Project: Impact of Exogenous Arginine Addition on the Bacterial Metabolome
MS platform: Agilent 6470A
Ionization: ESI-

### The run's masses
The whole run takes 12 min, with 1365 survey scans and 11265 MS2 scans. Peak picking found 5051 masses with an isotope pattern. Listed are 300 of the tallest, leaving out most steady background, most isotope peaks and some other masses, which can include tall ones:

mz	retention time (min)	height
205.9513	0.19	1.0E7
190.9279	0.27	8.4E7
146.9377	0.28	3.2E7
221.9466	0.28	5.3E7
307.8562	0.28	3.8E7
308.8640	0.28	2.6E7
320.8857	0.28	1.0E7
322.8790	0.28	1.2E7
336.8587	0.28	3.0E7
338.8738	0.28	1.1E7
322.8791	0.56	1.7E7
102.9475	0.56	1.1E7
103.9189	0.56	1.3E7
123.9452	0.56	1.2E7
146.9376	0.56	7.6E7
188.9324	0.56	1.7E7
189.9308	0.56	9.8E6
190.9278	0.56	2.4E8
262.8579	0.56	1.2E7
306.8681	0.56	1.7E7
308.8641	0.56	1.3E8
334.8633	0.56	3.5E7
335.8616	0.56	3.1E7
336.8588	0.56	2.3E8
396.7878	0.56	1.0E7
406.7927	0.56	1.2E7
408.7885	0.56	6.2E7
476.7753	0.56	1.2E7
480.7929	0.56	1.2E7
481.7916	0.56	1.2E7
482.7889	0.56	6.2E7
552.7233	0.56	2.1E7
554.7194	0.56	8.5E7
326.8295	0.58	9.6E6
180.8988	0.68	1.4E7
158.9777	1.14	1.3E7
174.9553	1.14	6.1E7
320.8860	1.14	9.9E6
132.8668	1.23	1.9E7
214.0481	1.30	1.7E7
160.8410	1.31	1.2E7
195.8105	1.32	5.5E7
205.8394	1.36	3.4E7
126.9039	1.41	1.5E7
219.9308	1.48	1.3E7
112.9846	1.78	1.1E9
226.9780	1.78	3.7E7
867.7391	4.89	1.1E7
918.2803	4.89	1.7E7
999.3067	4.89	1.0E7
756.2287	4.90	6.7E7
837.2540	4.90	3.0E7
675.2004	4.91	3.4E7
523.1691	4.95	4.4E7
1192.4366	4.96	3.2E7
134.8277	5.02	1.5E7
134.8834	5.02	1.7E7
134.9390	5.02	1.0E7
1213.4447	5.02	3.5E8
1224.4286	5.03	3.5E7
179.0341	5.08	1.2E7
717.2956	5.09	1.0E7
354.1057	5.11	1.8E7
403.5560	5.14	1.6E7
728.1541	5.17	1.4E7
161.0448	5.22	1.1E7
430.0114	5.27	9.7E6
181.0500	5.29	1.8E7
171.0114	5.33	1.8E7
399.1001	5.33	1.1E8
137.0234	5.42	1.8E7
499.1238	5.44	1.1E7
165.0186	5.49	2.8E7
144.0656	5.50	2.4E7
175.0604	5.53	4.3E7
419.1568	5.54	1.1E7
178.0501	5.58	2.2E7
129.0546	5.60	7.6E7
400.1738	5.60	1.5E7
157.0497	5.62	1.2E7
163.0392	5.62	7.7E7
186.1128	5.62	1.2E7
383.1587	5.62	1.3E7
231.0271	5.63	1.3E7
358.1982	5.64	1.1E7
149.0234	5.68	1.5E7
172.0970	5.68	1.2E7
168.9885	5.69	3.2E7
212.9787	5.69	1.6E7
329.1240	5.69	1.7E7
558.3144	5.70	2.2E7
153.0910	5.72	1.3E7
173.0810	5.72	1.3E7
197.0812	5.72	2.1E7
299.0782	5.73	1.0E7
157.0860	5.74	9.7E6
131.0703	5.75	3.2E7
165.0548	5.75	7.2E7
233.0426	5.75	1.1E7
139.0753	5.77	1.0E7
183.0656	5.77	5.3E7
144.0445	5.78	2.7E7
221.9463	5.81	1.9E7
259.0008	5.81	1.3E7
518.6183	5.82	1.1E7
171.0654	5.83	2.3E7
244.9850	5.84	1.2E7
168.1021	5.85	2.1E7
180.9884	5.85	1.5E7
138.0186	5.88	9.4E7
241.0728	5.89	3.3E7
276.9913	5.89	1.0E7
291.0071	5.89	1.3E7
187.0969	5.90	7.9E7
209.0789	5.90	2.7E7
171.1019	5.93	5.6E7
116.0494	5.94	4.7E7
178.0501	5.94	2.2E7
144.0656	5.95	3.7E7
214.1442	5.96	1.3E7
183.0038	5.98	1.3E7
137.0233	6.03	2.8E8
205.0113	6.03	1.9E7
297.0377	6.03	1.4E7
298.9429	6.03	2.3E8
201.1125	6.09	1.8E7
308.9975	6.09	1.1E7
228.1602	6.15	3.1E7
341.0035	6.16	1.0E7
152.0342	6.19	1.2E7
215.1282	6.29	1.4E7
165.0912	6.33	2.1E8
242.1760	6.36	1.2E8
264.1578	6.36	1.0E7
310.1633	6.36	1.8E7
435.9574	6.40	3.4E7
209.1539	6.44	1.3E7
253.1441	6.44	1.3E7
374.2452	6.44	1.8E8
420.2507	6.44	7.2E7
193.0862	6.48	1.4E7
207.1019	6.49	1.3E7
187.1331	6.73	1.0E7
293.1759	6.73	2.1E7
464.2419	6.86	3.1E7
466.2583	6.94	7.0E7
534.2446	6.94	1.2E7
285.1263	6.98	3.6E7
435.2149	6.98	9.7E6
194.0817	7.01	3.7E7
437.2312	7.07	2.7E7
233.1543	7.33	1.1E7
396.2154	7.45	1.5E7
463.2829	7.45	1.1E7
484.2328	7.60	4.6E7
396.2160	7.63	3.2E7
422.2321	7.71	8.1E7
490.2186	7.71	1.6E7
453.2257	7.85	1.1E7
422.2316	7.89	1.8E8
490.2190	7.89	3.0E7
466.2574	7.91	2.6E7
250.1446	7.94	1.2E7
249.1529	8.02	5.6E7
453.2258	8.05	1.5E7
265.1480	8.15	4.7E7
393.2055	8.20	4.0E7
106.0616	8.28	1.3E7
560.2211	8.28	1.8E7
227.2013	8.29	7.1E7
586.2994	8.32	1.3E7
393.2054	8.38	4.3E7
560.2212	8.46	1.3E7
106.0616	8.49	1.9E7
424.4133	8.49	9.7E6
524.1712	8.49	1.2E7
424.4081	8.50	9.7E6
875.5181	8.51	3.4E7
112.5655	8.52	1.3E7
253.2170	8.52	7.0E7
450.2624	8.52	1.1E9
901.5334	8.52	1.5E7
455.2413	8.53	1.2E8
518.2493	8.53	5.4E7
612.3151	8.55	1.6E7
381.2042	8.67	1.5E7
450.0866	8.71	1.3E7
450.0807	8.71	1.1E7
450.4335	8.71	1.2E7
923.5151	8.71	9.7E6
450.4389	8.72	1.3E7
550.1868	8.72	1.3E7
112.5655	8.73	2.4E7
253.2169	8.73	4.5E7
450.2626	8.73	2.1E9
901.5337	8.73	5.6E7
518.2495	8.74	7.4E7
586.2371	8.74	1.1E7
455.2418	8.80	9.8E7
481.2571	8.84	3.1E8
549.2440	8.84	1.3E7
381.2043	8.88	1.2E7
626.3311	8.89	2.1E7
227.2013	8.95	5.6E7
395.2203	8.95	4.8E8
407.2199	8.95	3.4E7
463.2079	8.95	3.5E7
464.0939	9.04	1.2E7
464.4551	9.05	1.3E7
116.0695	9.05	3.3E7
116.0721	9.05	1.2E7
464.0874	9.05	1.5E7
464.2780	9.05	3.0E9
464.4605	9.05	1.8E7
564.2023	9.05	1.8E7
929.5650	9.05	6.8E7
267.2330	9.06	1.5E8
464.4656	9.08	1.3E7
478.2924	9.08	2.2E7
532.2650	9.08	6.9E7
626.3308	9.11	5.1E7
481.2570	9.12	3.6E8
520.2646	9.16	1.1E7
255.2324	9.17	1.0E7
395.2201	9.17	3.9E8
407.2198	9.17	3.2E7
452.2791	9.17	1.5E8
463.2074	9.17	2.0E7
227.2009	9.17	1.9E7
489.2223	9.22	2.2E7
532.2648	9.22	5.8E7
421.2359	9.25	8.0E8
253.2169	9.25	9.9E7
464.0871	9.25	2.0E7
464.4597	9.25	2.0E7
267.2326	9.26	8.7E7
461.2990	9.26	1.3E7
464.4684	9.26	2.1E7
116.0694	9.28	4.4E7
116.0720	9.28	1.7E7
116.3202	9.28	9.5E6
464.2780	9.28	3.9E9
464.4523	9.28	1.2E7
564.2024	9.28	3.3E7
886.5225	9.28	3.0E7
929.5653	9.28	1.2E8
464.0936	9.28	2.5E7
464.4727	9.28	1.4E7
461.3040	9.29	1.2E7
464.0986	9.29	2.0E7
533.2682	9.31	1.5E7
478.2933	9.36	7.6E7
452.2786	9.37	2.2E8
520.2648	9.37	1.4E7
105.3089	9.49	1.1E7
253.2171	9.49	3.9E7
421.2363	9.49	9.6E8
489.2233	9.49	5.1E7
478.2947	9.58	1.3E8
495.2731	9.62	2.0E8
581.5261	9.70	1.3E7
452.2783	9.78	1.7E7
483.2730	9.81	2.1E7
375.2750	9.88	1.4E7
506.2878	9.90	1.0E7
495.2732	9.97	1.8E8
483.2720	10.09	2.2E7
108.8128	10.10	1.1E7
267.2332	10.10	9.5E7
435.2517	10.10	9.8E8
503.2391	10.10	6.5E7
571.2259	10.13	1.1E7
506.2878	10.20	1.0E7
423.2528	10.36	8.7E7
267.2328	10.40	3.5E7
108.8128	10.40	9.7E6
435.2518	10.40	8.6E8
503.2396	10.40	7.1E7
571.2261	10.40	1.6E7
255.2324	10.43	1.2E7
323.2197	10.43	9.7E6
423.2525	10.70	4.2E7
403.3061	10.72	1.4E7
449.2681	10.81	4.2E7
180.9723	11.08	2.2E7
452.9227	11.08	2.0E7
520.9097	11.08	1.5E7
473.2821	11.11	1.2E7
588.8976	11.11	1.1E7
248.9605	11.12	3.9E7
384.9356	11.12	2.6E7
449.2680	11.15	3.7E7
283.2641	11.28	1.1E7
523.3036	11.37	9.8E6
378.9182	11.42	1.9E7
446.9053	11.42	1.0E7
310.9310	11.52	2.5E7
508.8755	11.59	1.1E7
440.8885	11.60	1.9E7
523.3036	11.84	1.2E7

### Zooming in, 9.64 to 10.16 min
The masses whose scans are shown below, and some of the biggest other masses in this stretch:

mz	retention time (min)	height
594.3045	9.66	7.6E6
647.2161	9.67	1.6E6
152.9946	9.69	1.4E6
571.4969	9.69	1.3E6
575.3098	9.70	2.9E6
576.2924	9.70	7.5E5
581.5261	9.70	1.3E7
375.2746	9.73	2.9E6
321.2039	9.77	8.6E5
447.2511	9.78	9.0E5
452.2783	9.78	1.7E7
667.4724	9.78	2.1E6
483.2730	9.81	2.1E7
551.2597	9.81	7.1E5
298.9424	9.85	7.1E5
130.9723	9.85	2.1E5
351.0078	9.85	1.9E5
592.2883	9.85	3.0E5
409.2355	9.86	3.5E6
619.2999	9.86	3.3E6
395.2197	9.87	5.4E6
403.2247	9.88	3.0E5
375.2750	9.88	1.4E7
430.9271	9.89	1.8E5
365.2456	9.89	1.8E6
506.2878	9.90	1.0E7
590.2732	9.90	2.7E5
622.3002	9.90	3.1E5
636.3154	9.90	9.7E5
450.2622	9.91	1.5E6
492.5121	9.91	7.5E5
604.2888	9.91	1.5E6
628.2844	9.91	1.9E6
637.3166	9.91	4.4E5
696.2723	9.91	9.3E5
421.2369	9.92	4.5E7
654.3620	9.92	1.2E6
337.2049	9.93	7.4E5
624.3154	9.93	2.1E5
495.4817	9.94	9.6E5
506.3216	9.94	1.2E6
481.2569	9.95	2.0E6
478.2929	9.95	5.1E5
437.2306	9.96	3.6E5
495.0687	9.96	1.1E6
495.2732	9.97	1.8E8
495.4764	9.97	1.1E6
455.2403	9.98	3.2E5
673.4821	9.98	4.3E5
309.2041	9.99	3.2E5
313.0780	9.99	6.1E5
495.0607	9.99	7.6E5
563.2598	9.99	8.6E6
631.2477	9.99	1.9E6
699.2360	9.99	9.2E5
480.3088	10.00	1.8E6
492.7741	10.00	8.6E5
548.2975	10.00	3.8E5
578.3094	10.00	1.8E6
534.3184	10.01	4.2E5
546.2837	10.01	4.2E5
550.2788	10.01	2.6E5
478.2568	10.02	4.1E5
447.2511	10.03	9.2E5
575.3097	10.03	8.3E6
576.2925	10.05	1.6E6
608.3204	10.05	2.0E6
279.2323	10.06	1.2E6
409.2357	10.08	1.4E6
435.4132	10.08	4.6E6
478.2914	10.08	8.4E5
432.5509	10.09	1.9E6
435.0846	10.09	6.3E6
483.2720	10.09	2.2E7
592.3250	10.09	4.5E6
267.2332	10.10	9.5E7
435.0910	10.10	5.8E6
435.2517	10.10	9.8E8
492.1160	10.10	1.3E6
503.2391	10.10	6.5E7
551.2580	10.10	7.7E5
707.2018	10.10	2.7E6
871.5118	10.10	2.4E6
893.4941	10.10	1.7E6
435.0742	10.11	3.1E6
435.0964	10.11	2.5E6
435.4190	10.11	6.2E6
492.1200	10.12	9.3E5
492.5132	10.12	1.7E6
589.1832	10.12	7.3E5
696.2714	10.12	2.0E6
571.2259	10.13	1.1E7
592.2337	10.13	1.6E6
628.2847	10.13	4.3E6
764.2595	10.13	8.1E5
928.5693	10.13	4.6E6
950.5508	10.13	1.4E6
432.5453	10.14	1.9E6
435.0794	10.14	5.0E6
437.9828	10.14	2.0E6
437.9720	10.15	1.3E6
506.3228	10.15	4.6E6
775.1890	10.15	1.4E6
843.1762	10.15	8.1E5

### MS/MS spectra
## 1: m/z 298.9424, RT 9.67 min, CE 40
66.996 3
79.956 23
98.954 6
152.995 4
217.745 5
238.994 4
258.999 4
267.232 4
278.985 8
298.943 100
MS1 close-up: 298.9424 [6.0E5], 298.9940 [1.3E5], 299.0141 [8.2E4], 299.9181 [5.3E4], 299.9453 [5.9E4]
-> Likely inorganic or metal-containing ion. Confidence 0.80.

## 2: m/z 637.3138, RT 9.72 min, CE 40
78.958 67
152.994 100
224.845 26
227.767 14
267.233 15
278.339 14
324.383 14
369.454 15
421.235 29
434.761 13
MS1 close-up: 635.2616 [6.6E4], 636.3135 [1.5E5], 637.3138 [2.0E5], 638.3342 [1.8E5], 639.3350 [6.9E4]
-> Formula candidates: C33H50O10P- 0.09.

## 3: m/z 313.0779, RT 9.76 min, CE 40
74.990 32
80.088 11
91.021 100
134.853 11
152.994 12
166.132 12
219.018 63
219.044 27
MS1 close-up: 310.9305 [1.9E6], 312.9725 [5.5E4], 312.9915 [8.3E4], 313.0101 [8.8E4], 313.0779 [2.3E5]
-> Formula candidates: C14H12F3N2O3- 0.14. The spectrum may be mixed.

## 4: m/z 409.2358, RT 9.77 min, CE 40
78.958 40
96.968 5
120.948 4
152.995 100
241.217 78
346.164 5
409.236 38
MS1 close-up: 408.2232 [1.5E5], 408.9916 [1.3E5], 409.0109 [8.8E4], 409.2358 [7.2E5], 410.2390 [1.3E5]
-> Tentatively the lipid LPA 16:0 (C19H39O7P, [M-H]-). Confidence 0.69.
Annotated peaks:
- 409.236 = C19H38O7P- (precursor)
- 241.217 = C15H29O2-
- 152.995 = C3H6O5P-
- 96.968 = H2O4P-
- 78.958 = O3P-

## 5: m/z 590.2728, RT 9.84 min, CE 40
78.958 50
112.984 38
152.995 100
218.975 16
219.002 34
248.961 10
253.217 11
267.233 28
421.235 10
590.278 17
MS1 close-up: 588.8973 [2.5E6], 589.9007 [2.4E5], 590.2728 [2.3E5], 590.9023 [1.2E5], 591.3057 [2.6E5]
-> Tentative composition C27H45NO11P-. Confidence 0.54. The spectrum may be mixed.
Annotated peaks:
- 421.235 = C20H38O7P-
- 267.233 = C17H31O2-
- 253.217 = C16H29O2-
- 152.995 = C3H6O5P-
- 78.958 = O3P-

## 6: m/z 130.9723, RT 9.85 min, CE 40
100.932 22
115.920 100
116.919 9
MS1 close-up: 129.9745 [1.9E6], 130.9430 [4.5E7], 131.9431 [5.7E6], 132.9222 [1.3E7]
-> Likely inorganic or metal-containing ion. Confidence 0.80. The spectrum may be mixed.

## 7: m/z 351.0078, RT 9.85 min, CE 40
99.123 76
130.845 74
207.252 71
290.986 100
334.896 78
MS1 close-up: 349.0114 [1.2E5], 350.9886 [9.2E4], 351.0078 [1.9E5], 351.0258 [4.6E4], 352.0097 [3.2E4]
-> Likely inorganic or metal-containing ion. Confidence 0.65.

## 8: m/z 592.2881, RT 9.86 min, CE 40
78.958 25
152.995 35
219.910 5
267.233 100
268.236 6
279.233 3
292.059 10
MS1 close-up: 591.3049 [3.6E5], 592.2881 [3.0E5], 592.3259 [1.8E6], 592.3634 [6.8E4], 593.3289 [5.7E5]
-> Tentative composition C27H47NO11P-. Confidence 0.76. Likely class: Glycerophospholipids. The spectrum may be mixed.
Annotated peaks:
- 267.233 = C17H31O2-
- 152.995 = C3H6O5P-
- 78.958 = O3P-

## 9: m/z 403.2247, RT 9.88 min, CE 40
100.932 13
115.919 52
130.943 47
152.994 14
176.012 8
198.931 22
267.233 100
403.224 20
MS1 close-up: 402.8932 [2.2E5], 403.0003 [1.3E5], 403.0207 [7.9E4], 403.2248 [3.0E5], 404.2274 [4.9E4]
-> Tentative composition C20H36O6P-. The spectrum may be mixed.

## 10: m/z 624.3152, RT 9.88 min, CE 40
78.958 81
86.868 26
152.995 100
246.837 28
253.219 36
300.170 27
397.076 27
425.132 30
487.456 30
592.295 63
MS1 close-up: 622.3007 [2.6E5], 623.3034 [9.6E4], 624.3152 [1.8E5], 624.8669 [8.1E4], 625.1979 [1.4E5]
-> Composition C28H51NO12P-; not identified further. This ion alone may not settle the call.

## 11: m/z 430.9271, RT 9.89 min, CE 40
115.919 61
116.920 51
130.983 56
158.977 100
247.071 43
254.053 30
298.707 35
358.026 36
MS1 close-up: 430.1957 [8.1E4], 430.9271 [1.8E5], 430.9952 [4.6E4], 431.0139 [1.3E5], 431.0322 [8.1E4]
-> Likely inorganic or metal-containing ion. Confidence 0.65. The spectrum may be mixed.

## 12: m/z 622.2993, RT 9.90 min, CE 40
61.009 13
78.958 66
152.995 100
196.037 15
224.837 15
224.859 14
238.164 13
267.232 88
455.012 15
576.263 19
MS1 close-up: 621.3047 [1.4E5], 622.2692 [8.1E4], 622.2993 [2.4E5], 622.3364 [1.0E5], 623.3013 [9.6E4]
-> Tentative composition C28H49NO12P-. Confidence 0.71. The spectrum may be mixed.
Annotated peaks:
- 267.232 = C17H31O2-
- 238.164 = C10H24NO5-
- 196.037 = C5H11NO5P-
- 152.995 = C3H6O5P-
- 78.958 = O3P-

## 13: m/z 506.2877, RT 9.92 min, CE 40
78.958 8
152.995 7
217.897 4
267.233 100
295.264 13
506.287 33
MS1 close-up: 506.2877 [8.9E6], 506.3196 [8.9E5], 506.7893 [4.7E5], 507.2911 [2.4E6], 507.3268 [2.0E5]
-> Likely formula C24H46NO8P ([M-H]-, ion C24H45NO8P-). Confidence 0.81. Likely class: Glycerophospholipids.
Annotated peaks:
- 506.287 = C24H45NO8P- (precursor)
- 295.264 = C19H35O2-
- 267.233 = C17H31O2-
- 152.995 = C3H6O5P-
- 78.958 = O3P-

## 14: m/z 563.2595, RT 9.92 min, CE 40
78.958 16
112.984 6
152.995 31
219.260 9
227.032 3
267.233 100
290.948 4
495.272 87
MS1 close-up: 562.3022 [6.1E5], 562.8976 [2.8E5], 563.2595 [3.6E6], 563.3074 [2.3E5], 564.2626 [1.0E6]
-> Probably LPG 17:1, C23H45O9P, as [M-H+HCOONa]-. This ion alone may not settle the call. Confidence 0.83.
Annotated peaks:
- 267.233 = C17H31O2-
- 112.984 = C2H2NaO4-
- 78.958 = O3P-

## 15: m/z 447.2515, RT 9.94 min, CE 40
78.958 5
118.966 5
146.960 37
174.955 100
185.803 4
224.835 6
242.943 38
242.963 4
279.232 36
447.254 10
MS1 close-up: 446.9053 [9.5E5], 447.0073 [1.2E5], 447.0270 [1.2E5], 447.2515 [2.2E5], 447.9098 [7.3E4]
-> Likely formula C22H41O7P ([M-H]-, ion C22H40O7P-). Much of the strong signal is not assigned to this ion. The spectrum may be mixed.

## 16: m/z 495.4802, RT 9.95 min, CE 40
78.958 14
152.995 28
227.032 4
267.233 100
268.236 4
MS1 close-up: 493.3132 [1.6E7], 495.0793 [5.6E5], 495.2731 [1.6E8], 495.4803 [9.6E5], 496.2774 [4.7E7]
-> Formula candidates: C32H63O3- 0.41. The spectrum may be mixed.

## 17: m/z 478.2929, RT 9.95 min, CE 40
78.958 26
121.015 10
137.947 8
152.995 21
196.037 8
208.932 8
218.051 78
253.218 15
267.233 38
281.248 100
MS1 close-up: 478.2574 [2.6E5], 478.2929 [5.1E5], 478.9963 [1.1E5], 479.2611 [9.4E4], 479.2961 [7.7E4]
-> [M-H]- of LPE 18:1, C23H46NO7P (rule-based lipid annotation).
Annotated peaks:
- 281.248 = C18H33O2-
- 267.233 = C17H31O2-
- 253.218 = C16H29O2-
- 196.037 = C5H11NO5P-
- 152.995 = C3H6O5P-
- 78.958 = O3P-

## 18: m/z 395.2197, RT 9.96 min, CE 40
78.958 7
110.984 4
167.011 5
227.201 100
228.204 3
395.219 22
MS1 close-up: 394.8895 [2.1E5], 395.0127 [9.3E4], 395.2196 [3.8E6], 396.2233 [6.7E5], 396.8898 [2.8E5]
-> Likely formula C18H37O7P ([M-H]-, ion C18H36O7P-). Confidence 0.98. Likely class: Glycerophospholipids.
Ranked candidates for C18H37O7P [M-H]-:
- CCCCCCCCCCCCCC(=O)OCC(O)COP(=O)(O)OC (in silico) 0.14
- (2-methoxy-3-phosphonooxypropyl) tetradecanoate, CCCCCCCCCCCCCC(=O)OCC(COP(=O)(O)O)OC 0.05
- CCCCCCCCCCCCCC(=O)OC(CO)COP(=O)(O)OC (in silico) 0.04
- none of these 0.77
Annotated peaks:
- 395.219 = C18H36O7P- (precursor)
- 227.201 = C14H27O2-
- 167.011 = C4H8O5P-
- 110.984 = CH4O4P-
- 78.958 = O3P-

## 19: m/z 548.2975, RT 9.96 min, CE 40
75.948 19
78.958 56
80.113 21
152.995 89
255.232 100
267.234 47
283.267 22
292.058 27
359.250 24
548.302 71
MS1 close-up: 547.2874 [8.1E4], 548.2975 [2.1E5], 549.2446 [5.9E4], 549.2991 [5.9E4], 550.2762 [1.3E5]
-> Formula candidates: C26H47NO9P- 0.80. If right, neutral C26H48NO9P, [M-H]-. If C26H47NO9P-: assigned ions: 267.234 C17H31O2-, 255.232 C16H31O2-, 152.995 C3H6O5P-, 78.958 O3P-.

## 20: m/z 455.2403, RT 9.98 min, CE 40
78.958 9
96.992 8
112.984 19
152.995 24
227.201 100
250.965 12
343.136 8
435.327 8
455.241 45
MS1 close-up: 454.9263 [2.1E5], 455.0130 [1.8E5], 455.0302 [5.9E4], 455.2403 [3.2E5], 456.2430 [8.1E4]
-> Composition C20H40O9P-; not identified further. Confidence 1.00. Likely class: Glycerophospholipids.
Annotated peaks:
- 455.241 = C20H40O9P- (precursor)
- 227.201 = C14H27O2-
- 152.995 = C3H6O5P-
- 96.992 = C4HO3-
- 78.958 = O3P-

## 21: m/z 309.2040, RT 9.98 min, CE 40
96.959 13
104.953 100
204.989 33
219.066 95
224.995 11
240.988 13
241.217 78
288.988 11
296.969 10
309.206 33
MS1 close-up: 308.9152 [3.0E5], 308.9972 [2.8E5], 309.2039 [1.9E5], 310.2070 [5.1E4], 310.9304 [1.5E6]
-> Tentative composition C16H30NaO4-. This ion alone may not settle the call. Much of the strong signal is not assigned to this ion. The spectrum may be mixed.

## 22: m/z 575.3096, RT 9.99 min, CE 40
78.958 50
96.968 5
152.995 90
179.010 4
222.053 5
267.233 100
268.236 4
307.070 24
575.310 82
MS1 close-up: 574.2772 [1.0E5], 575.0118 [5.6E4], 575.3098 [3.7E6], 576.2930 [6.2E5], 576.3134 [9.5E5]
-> Tentative composition C27H48N2O9P-. Confidence 0.75.
Annotated peaks:
- 575.310 = C27H48N2O9P- (precursor)
- 267.233 = C17H31O2-
- 222.053 = C7H13NO5P-
- 96.968 = H2O4P-
- 78.958 = O3P-

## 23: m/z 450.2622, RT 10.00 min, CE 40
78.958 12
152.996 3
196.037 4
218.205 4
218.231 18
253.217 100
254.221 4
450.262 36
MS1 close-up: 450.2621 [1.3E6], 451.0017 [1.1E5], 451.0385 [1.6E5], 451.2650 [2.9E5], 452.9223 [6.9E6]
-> Fragments are those of a lysophosphatidylethanolamine. Mass fits LPE 16:1, C21H42NO7P, as [M-H]-.
Annotated peaks:
- 450.262 = C21H41NO7P- (precursor)
- 253.217 = C16H29O2-
- 196.037 = C5H11NO5P-
- 78.958 = O3P-

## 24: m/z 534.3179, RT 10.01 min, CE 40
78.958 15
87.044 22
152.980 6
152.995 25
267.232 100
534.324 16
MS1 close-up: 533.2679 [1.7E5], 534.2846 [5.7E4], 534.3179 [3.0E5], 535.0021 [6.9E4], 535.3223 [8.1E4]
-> Tentatively the lipid PE 21:1 (C26H50NO8P, [M-H]-). Confidence 0.83.
Annotated peaks:
- 534.324 = C26H49NO8P- (precursor)
- 267.232 = C17H31O2-
- 152.995 = C3H6O5P-
- 87.044 = C4H7O2-
- 78.958 = O3P-

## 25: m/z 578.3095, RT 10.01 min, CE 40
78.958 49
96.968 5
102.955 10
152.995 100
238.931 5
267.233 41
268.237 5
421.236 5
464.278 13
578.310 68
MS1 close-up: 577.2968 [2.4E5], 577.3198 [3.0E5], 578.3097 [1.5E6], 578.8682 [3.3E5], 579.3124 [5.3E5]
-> [M-H]- of PS 21:1, C27H50NO10P. Confidence 0.94.
Annotated peaks:
- 578.310 = C27H49NO10P- (precursor)
- 464.278 = C22H43NO7P-
- 421.236 = C20H38O7P-
- 267.233 = C17H31O2-
- 152.995 = C3H6O5P-
- 96.968 = H2O4P-
- 78.958 = O3P-

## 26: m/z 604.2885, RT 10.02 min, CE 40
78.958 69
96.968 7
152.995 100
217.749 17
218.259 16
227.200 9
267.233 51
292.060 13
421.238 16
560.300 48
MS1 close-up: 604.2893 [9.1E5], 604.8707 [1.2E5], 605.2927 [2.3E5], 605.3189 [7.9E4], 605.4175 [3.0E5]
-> Tentative composition C28H47NO11P-. Confidence 0.74. Likely class: Glycerophospholipids.
Annotated peaks:
- 560.300 = C27H47NO9P-
- 267.233 = C17H31O2-
- 227.200 = C14H27O2-
- 152.995 = C3H6O5P-
- 96.968 = H2O4P-
- 78.958 = O3P-

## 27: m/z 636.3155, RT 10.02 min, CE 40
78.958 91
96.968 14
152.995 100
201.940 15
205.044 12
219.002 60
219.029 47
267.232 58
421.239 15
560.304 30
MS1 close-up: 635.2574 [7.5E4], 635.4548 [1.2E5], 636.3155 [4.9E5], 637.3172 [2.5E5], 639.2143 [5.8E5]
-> Composition C29H51NO12P-; not identified further. Confidence 0.96. Likely class: Glycerophospholipids.
Annotated peaks:
- 267.232 = C17H31O2-
- 219.029 = C11H7O5-
- 152.995 = C3H6O5P-
- 96.968 = H2O4P-
- 78.958 = O3P-

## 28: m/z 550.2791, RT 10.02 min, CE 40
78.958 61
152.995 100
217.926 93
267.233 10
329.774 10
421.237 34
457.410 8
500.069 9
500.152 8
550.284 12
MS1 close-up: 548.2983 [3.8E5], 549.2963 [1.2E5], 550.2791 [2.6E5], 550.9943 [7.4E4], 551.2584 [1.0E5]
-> [M-H]- of C25H46NO10P; a weak lead is CCCCCCCC=CCCCCCCCC(=O)OCC(O)COP(=O)(O)OCC(NC(C)=O)C(=O)O or something close to it. Confidence 0.51. Likely class: Glycerophospholipids.
Ranked candidates for C25H46NO10P [M-H]-:
- CCCCCCCC=CCCCCCCCC(=O)OCC(O)COP(=O)(O)OCC(NC(C)=O)C(=O)O 0.39
- none of these 0.61
Annotated peaks:
- 267.233 = C17H31O2-
- 152.995 = C3H6O5P-
- 78.958 = O3P-

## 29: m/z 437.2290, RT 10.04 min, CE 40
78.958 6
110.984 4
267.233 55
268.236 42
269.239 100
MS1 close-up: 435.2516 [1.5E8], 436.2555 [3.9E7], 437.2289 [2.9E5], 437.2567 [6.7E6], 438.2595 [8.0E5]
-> Tentative composition C20H38O8P-. This ion alone may not settle the call. Confidence 0.87. The spectrum may be mixed.
Annotated peaks:
- 267.233 = C17H31O2-
- 78.958 = O3P-

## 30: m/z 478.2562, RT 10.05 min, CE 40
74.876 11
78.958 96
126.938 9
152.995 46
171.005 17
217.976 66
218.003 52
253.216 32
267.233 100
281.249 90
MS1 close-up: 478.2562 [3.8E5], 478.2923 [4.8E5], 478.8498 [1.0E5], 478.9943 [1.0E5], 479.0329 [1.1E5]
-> Tentative composition C22H41NO8P-. Confidence 0.64. Likely class: Glycerophospholipids. The spectrum may be mixed.
Annotated peaks:
- 281.249 = C18H33O2-
- 267.233 = C17H31O2-
- 253.216 = C16H29O2-
- 171.005 = C3H8O6P-
- 152.995 = C3H6O5P-
- 78.958 = O3P-

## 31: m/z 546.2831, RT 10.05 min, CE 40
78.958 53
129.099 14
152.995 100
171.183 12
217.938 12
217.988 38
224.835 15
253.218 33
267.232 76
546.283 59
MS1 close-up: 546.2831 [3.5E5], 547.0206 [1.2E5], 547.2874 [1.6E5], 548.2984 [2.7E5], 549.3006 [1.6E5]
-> Tentative composition C26H45NO9P-. Confidence 0.55.
Annotated peaks:
- 546.283 = C26H45NO9P- (precursor)
- 267.232 = C17H31O2-
- 253.218 = C16H29O2-
- 152.995 = C3H6O5P-
- 78.958 = O3P-

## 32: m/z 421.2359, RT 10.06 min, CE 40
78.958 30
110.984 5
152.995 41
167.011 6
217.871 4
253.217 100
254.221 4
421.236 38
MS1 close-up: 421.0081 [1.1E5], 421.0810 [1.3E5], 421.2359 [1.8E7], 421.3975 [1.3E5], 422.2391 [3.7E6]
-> Likely formula C20H39O7P ([M-H]-, ion C20H38O7P-). Confidence 0.97.
Ranked candidates for C20H39O7P [M-H]-:
- CCCCCCC=CCCCCCCCC(=O)OCC(O)COP(=O)(O)OC (in silico) 0.17
- CCCCCCC=CCCCCCCCC(=O)OC(CO)COP(=O)(O)OC (in silico) 0.04
- none of these 0.79
Annotated peaks:
- 421.236 = C20H38O7P- (precursor)
- 253.217 = C16H29O2-
- 167.011 = C4H8O5P-
- 152.995 = C3H6O5P-
- 110.984 = CH4O4P-
- 78.958 = O3P-

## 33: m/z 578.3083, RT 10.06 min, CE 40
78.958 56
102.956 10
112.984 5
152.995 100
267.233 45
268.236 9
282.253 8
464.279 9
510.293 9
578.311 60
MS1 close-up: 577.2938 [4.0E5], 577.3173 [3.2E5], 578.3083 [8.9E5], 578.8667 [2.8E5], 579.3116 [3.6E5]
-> [M-H]- of PS 21:1, C27H50NO10P. Confidence 0.95.
Annotated peaks:
- 578.311 = C27H49NO10P- (precursor)
- 464.279 = C22H43NO7P-
- 267.233 = C17H31O2-
- 152.995 = C3H6O5P-
- 78.958 = O3P-

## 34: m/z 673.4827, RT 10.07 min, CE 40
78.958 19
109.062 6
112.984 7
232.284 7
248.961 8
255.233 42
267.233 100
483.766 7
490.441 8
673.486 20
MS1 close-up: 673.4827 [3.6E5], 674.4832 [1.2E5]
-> Likely formula C37H71O8P ([M-H]-, ion C37H70O8P-). Confidence 0.96. Likely class: Glycerophospholipids.
Ranked candidates for C37H71O8P [M-H]-:
- CCCCCCCC=CCCCCCCCC(=O)OC(COC(=O)CCCCCCCCCCCCCCC)COP(=O)(O)OC 0.16
- none of these 0.84
Annotated peaks:
- 673.486 = C37H70O8P- (precursor)
- 267.233 = C17H31O2-
- 255.233 = C16H31O2-
- 78.958 = O3P-

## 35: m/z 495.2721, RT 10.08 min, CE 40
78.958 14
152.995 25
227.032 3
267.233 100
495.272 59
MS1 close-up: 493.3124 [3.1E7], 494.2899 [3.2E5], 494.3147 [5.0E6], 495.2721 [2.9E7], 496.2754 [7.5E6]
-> Appears at about the same time as scan 14, and together they fit one molecule, C23H45O9P, as [M-H+HCOONa]- there and [M-H]- here. LPG 17:1, C23H45O9P, [M-H]-; lysophosphatidylglycerol by its class-specific fragments.
Annotated peaks:
- 495.272 = C23H44O9P- (precursor)
- 267.233 = C17H31O2-
- 152.995 = C3H6O5P-
- 78.958 = O3P-

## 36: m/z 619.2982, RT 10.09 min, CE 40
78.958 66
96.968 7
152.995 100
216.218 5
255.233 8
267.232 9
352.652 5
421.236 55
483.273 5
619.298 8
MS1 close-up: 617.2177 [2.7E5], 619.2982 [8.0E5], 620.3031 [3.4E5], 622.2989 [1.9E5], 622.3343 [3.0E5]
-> Formula candidates: C33H48O9P- 0.19.

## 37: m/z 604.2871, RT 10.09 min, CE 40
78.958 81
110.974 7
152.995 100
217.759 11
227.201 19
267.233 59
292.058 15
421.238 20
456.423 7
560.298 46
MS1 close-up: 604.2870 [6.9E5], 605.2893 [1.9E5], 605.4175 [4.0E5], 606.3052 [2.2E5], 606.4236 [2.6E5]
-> Tentative composition C28H47NO11P-. Confidence 0.74. Likely class: Glycerophospholipids.
Annotated peaks:
- 560.298 = C27H47NO9P-
- 421.238 = C27H33O4-
- 267.233 = C17H31O2-
- 227.201 = C14H27O2-
- 152.995 = C3H6O5P-
- 78.958 = O3P-

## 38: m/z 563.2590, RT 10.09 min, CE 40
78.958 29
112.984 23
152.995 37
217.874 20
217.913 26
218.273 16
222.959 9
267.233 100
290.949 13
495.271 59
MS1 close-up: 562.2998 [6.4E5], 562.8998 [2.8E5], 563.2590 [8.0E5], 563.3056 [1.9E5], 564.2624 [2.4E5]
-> Probably LPG 17:1, C23H45O9P, as [M-H+HCOONa]-. This ion alone may not settle the call. Confidence 0.83.
Annotated peaks:
- 267.233 = C17H31O2-
- 112.984 = C2H2NaO4-
- 78.958 = O3P-

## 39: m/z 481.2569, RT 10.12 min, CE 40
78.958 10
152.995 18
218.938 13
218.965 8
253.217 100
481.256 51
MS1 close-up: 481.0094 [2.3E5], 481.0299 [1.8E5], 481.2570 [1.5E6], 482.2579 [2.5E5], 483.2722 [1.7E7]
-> Composition C22H42O9P-; not identified further. Confidence 1.00.
Annotated peaks:
- 481.256 = C22H42O9P- (precursor)
- 253.217 = C16H29O2-
- 152.995 = C3H6O5P-
- 78.958 = O3P-

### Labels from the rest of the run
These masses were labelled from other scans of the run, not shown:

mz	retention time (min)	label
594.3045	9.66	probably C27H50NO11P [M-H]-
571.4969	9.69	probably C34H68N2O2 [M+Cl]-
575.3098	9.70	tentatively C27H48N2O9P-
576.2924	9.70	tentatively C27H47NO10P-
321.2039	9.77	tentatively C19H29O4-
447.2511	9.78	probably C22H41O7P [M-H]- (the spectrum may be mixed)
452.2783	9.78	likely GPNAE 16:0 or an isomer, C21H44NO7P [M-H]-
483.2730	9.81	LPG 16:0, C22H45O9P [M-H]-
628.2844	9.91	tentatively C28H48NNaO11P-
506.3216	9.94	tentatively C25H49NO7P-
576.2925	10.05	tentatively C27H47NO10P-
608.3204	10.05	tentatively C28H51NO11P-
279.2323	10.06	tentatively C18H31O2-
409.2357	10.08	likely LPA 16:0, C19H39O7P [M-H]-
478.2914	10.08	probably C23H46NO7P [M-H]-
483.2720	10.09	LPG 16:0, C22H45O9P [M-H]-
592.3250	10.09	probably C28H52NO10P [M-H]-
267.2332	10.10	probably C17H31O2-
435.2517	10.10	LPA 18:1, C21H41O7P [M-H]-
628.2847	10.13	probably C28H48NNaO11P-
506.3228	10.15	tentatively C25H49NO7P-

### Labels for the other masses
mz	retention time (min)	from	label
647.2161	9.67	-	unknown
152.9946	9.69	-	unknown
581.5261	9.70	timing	probably [M+HCOO]- of the molecule that gives 571.4969 (C34H68N2O2)
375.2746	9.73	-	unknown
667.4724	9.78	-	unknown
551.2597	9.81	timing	probably [M-H+HCOONa]- of the molecule that gives 483.2730 (LPG 16:0)
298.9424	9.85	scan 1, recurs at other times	probably an inorganic or metal-containing ion (perhaps background, or a peak's tail)
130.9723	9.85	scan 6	probably an inorganic or metal-containing ion
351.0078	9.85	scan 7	probably an inorganic or metal-containing ion
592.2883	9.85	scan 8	tentatively C27H47NO11P- (the spectrum may be mixed)
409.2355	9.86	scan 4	tentatively LPA 16:0, C19H39O7P [M-H]-
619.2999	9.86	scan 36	unknown
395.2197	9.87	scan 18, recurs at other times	probably C18H37O7P [M-H]- (perhaps background, or a peak's tail)
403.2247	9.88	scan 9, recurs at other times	tentatively C20H36O6P- (the spectrum may be mixed) (perhaps background, or a peak's tail)
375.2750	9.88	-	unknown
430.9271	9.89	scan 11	probably an inorganic or metal-containing ion
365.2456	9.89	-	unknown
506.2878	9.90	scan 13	probably C24H46NO8P [M-H]-
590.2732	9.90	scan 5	tentatively C27H45NO11P- (the spectrum may be mixed)
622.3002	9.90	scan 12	tentatively C28H49NO12P- (the spectrum may be mixed)
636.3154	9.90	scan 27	C29H51NO12P-
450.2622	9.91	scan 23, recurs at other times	LPE 16:1, C21H42NO7P [M-H]- (perhaps background, or a peak's tail)
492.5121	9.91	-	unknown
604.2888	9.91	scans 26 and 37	tentatively C28H47NO11P-
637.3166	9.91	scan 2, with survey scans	probably an isotope peak of 636.3154
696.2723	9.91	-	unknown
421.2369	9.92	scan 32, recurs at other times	probably C20H39O7P [M-H]- (perhaps background, or a peak's tail)
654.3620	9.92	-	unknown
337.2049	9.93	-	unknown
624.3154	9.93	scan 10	probably C28H51NO12P-
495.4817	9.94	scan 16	unknown
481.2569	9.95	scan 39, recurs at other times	C22H42O9P- (perhaps background, or a peak's tail)
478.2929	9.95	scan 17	LPE 18:1, C23H46NO7P [M-H]-
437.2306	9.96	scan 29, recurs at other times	tentatively C20H38O8P- (the spectrum may be mixed) (perhaps background, or a peak's tail)
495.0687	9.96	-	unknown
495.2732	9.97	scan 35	LPG 17:1, C23H45O9P [M-H]-
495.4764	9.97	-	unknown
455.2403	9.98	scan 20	C20H40O9P-
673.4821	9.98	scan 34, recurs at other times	probably C37H71O8P [M-H]- (perhaps background, or a peak's tail)
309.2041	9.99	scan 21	tentatively C16H30NaO4- (the spectrum may be mixed)
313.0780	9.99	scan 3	unknown
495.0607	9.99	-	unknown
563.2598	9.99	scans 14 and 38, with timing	probably [M-H+HCOONa]- of the molecule that gives 495.2732 (LPG 17:1)
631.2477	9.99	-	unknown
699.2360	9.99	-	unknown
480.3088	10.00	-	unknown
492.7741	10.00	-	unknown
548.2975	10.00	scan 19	unknown
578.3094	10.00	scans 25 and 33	PS 21:1, C27H50NO10P [M-H]-
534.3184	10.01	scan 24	tentatively PE 21:1, C26H50NO8P [M-H]-
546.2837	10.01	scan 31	tentatively C26H45NO9P-
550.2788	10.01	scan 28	tentatively CCCCCCCC=CCCCCCCCC(=O)OCC(O)COP(=O)(O)OCC(NC(C)=O)C(=O)O or an isomer, C25H46NO10P [M-H]-
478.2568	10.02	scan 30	tentatively C22H41NO8P- (the spectrum may be mixed)
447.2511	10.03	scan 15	probably C22H41O7P [M-H]- (the spectrum may be mixed)
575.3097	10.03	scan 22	tentatively C27H48N2O9P-
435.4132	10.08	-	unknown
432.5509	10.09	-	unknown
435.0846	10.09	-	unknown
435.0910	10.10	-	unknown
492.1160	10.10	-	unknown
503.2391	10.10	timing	probably [M-H+HCOONa]- of the molecule that gives 435.2517 (LPA 18:1)
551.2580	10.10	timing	probably [M-H+HCOONa]- of the molecule that gives 483.2720 (LPG 16:0)
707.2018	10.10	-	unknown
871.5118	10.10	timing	probably [2M-H]- of the molecule that gives 435.2517 (LPA 18:1)
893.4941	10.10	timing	probably [2M+Na-2H]- of the molecule that gives 435.2517 (LPA 18:1)
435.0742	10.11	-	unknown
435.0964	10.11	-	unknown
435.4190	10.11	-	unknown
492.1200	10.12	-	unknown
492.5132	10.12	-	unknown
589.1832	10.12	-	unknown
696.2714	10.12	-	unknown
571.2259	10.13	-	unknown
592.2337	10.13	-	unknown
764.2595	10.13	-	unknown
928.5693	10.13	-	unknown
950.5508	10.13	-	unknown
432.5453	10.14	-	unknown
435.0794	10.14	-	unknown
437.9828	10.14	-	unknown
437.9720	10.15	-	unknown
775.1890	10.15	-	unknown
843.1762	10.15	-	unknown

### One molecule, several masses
- At 9.69 min, 2 masses probably come from one molecule, C34H68N2O2: 571.4969 [M+Cl]- and 581.5261 [M+HCOO]-.
- At 9.81 min, 2 masses probably come from one molecule, LPG 16:0 (C22H45O9P): 483.2730 [M-H]- and 551.2597 [M-H+HCOONa]-.
- At 9.97 min, 2 masses probably come from one molecule, LPG 17:1 (C23H45O9P): 495.2732 [M-H]- and 563.2598 [M-H+HCOONa]-.
- At 10.09 min, 2 masses probably come from one molecule, LPG 16:0 (C22H45O9P): 483.2720 [M-H]- and 551.2580 [M-H+HCOONa]-.
- At 10.10 min, 4 masses probably come from one molecule, LPA 18:1 (C21H41O7P): 435.2517 [M-H]-, 503.2391 [M-H+HCOONa]-, 871.5118 [2M-H]- and 893.4941 [2M+Na-2H]-.